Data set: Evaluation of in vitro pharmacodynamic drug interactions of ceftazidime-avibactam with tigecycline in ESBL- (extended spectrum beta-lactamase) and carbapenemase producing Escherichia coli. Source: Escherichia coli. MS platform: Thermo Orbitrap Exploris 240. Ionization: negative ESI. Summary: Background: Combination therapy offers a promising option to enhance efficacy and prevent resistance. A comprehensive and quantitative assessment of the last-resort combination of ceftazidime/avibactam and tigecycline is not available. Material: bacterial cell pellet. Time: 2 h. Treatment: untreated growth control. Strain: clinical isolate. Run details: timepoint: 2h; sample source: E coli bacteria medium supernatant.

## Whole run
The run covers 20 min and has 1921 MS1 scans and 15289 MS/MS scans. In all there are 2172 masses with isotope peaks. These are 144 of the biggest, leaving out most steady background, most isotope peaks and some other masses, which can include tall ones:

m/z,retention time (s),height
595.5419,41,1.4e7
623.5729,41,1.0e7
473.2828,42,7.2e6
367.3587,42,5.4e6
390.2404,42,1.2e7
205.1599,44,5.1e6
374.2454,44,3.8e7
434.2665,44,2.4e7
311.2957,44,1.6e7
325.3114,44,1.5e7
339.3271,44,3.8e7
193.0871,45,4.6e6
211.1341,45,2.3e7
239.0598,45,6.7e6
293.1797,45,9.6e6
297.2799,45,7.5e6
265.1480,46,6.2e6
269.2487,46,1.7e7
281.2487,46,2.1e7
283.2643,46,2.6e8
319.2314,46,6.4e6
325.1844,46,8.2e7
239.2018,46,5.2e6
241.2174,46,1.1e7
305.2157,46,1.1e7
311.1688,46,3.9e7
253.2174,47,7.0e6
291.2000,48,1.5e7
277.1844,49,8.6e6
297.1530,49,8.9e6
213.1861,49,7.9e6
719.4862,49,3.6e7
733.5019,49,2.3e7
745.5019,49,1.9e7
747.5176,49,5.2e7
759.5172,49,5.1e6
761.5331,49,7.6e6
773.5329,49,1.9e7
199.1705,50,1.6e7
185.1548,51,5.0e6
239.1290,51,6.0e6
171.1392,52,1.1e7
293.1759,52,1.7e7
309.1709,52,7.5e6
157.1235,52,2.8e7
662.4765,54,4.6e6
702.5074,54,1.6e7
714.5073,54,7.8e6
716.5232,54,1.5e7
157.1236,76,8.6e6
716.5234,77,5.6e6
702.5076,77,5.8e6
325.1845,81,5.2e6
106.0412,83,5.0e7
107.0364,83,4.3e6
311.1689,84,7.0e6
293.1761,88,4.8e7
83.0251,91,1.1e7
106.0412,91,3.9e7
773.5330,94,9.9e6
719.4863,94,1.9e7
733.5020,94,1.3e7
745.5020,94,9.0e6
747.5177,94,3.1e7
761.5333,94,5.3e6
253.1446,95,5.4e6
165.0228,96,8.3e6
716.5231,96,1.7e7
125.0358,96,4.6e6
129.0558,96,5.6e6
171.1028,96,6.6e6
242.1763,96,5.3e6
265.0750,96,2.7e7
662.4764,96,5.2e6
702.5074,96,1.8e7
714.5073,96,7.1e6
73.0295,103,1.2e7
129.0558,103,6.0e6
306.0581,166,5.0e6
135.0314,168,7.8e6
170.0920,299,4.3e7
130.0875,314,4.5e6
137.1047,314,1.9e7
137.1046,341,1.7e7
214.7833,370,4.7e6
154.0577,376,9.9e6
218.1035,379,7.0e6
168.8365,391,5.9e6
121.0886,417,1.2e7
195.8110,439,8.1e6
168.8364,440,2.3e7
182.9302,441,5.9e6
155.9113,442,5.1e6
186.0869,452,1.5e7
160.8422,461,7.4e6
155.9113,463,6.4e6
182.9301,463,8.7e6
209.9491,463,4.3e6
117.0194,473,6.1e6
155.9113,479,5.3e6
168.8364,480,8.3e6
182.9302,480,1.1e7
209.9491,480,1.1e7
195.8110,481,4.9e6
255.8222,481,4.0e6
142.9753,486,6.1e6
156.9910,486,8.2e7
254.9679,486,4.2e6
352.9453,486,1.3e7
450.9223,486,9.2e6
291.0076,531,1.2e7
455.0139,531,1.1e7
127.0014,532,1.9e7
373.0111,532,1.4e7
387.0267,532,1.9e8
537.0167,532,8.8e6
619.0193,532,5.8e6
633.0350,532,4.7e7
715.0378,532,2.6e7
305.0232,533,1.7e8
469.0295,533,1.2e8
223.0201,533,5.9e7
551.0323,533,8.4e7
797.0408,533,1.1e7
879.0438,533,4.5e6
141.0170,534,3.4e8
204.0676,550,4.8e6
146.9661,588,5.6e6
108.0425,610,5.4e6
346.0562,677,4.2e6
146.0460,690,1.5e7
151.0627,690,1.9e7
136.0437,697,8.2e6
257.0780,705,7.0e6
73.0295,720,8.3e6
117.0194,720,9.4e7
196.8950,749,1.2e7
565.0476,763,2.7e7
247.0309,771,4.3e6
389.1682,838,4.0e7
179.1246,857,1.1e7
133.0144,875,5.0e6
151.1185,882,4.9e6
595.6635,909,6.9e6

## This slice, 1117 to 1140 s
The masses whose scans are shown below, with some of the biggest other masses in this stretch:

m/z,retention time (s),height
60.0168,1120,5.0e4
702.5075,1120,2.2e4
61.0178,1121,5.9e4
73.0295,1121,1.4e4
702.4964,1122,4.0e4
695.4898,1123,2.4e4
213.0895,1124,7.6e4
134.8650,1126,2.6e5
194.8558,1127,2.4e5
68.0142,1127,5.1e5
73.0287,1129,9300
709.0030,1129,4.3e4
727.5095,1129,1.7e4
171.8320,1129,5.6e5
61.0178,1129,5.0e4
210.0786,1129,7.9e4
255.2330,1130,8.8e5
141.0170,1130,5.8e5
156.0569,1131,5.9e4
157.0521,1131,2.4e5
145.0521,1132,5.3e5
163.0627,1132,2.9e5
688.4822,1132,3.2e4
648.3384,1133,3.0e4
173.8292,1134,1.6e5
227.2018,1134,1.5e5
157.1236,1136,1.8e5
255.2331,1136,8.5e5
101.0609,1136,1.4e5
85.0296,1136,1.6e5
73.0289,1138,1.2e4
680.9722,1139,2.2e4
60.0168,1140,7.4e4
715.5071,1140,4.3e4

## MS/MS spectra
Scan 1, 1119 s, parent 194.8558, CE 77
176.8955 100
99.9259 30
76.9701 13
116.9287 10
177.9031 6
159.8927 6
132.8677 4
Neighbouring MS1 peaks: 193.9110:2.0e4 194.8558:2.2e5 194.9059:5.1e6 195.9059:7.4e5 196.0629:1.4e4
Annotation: Reads as inorganic or metal-containing ion. (p = 0.80) The spectrum may be mixed.

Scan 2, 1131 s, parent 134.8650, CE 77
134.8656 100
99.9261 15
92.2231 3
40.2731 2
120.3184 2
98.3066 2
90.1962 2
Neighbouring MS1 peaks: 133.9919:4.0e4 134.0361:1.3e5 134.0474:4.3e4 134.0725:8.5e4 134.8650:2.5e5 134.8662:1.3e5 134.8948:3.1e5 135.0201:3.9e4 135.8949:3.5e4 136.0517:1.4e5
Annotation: Reads as inorganic or metal-containing ion. A better scan would help confirm this. (p = 0.78) The spectrum may be mixed.

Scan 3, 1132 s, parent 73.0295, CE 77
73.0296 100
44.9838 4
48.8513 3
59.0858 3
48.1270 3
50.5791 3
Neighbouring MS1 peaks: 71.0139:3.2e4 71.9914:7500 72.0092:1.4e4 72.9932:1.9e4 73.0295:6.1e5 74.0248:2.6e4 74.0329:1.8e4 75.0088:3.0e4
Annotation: Ion formula probably C3H5O2-. A better scan would help confirm this.

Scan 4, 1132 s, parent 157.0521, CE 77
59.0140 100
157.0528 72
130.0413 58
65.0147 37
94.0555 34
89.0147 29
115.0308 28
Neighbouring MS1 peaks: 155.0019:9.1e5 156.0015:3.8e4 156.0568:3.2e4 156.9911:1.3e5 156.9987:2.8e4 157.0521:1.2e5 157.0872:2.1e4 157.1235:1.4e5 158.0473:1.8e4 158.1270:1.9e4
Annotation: C8H5N4-; most likely C8H6N4 as [M-H]-. No structure assigned. (p = 0.91) The spectrum may be mixed.
Assigned peaks:
157.0528 C8H5N4- precursor
130.0413 C7H4N3- (loss of HCN)
65.0147 C3HN2- (loss of C5H4N2)
Chance of each structure for C8H6N4 [M-H]-:
[3-(cyanoamino)phenyl]cyanamide, N#CNc1cccc(NC#N)c1: 0.06
[2-(cyanoamino)phenyl]cyanamide, N#CNc1ccccc1NC#N: 0.06
quinoxaline-2,3-diimine, N=C1N=c2ccccc2=NC1=N: 0.05
[4-(cyanoamino)phenyl]cyanamide, N#CNc1ccc(NC#N)cc1: 0.04
something else: 0.79

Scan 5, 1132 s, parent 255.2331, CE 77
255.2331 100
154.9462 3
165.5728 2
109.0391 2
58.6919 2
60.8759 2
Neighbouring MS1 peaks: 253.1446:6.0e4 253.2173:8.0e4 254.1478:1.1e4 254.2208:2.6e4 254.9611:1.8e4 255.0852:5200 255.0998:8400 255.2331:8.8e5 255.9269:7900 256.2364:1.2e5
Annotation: Composition C16H31O2-; not identified further. A better scan would help confirm this.

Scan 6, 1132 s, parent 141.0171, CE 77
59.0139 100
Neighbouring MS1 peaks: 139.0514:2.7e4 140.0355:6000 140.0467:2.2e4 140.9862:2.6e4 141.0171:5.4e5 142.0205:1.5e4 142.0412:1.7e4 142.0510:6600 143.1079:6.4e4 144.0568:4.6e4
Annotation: Ion formula probably C4H6NaO4-. Another ion of the same compound would help confirm this. (p = 0.80).
Assigned peaks:
59.0139 C2H3O2- (loss of C2H3NaO2)

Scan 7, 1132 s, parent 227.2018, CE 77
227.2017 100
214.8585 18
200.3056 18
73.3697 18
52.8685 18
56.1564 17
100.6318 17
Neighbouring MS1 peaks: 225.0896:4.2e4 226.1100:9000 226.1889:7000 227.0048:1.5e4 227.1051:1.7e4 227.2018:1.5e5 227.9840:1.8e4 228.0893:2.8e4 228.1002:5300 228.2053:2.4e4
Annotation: Ion formula probably C14H27O2-. A better scan would help confirm this. Some main peaks are unassigned, so the spectrum may be mixed.

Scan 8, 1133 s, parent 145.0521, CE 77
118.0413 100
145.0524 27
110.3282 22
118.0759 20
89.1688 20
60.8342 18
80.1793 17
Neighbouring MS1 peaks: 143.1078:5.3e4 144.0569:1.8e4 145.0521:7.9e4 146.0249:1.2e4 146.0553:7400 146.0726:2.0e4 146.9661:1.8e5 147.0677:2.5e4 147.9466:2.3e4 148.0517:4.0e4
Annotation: C7H5N4-; most likely C7H6N4 as [M-H]-. No structure assigned. A better scan would help confirm this. (p = 0.92).
Assigned peaks:
145.0524 C7H5N4- precursor
118.0413 C6H4N3- (loss of HCN)

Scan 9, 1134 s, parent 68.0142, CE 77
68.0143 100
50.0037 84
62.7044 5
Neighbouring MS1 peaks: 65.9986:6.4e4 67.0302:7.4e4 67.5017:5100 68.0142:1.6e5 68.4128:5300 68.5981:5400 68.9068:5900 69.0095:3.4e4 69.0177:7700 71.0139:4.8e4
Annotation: C3H2NO-; most likely C3H3NO as [M-H]-. No structure assigned. A better scan would help confirm this. (p = 0.84).
Assigned peaks:
68.0143 C3H2NO- precursor
50.0037 C3N- (loss of H2O)

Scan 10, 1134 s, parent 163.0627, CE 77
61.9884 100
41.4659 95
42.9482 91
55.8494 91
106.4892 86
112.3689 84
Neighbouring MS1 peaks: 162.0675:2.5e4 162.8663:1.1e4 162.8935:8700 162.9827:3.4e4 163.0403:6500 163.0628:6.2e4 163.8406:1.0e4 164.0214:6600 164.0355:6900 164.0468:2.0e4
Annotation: Ion formula probably C7H7N4O-. A better scan would help confirm this. Some main peaks are unassigned, so the spectrum may be mixed. The spectrum may be mixed.

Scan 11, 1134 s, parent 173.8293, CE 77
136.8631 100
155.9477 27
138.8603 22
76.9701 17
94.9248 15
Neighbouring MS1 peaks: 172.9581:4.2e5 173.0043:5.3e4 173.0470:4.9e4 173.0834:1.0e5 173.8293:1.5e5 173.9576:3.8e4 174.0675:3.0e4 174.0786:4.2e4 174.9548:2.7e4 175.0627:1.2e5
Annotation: Reads as inorganic or metal-containing ion. (p = 0.80)

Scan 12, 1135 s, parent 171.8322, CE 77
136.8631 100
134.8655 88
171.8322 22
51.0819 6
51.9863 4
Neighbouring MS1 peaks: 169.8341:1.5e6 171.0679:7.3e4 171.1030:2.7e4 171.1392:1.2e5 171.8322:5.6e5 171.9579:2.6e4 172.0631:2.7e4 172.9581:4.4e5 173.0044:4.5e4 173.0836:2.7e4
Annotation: Reads as inorganic or metal-containing ion. A better scan would help confirm this. (p = 0.78)

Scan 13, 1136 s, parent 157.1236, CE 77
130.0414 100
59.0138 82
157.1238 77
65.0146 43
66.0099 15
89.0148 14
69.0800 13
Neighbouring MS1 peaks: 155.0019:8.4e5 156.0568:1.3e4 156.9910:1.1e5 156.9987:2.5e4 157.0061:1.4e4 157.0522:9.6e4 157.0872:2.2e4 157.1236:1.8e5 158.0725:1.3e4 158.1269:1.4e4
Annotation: C9H17O2-; most likely C9H18O2 as [M-H]-. No structure assigned. The spectrum may be mixed.

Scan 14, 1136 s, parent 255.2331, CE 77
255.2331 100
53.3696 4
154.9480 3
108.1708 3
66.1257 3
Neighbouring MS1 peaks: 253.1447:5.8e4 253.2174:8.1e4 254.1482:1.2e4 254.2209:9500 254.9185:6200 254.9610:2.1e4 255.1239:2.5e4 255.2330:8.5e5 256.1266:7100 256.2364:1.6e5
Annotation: Composition C16H31O2-; not identified further. A better scan would help confirm this.

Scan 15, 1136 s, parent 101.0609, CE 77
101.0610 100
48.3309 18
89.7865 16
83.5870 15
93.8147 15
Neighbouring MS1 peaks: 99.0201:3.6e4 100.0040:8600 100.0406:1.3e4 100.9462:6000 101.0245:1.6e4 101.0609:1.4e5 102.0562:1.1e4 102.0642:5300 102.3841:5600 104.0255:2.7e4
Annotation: Composition C5H9O2-; not identified further. A better scan would help confirm this.

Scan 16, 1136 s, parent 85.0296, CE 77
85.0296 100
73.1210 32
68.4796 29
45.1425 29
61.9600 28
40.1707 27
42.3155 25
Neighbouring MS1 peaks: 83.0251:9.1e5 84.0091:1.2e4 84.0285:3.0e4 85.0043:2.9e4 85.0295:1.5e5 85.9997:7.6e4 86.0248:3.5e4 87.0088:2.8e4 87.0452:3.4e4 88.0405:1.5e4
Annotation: Composition C4H5O2-; not identified further. A better scan would help confirm this. Some main peaks are unassigned, so the spectrum may be mixed.

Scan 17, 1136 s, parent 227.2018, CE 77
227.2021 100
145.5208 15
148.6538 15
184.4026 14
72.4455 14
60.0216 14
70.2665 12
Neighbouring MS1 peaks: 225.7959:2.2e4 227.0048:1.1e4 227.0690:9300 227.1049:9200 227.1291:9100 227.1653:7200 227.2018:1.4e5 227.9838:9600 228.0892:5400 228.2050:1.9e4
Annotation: Composition C14H27O2-; not identified further. A better scan would help confirm this.

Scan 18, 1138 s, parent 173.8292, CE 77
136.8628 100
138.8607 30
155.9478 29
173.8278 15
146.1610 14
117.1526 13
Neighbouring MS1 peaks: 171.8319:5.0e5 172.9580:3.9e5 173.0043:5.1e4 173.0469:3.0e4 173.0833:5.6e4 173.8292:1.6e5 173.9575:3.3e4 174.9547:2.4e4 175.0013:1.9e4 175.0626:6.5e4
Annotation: Reads as inorganic or metal-containing ion. (p = 0.80)

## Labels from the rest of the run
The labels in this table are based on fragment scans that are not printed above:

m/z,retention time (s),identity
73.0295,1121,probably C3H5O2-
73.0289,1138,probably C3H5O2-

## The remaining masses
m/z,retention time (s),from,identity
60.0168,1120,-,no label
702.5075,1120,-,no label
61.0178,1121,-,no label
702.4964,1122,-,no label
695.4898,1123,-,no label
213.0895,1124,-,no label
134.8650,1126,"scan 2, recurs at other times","probably an inorganic or metal-containing ion (perhaps background, or a peak's tail)"
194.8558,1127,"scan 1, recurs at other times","probably an inorganic or metal-containing ion (perhaps background, or a peak's tail)"
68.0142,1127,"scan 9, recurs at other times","probably C3H3NO [M-H]- (perhaps background, or a peak's tail)"
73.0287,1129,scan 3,tentatively C3H5O2-
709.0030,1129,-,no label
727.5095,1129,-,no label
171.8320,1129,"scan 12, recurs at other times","probably an inorganic or metal-containing ion (perhaps background, or a peak's tail)"
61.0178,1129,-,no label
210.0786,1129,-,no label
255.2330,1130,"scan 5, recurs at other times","probably C16H31O2- (perhaps background, or a peak's tail)"
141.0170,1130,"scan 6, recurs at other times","tentatively C4H6NaO4- (perhaps background, or a peak's tail)"
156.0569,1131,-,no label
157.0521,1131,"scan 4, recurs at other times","probably C8H6N4 [M-H]- (the spectrum may be mixed) (perhaps background, or a peak's tail)"
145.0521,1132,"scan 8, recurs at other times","probably C7H6N4 [M-H]- (perhaps background, or a peak's tail)"
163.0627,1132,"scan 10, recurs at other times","tentatively C7H7N4O- (the spectrum may be mixed) (perhaps background, or a peak's tail)"
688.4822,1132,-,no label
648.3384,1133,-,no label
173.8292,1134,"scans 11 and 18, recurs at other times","probably an inorganic or metal-containing ion (perhaps background, or a peak's tail)"
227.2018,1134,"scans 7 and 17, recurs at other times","tentatively C14H27O2- (the spectrum may be mixed) (perhaps background, or a peak's tail)"
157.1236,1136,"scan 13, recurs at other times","probably C9H18O2 [M-H]- (the spectrum may be mixed) (perhaps background, or a peak's tail)"
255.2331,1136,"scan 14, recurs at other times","probably C16H31O2- (perhaps background, or a peak's tail)"
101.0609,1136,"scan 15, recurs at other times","probably C5H9O2- (perhaps background, or a peak's tail)"
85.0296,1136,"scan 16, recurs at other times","probably C4H5O2- (the spectrum may be mixed) (perhaps background, or a peak's tail)"
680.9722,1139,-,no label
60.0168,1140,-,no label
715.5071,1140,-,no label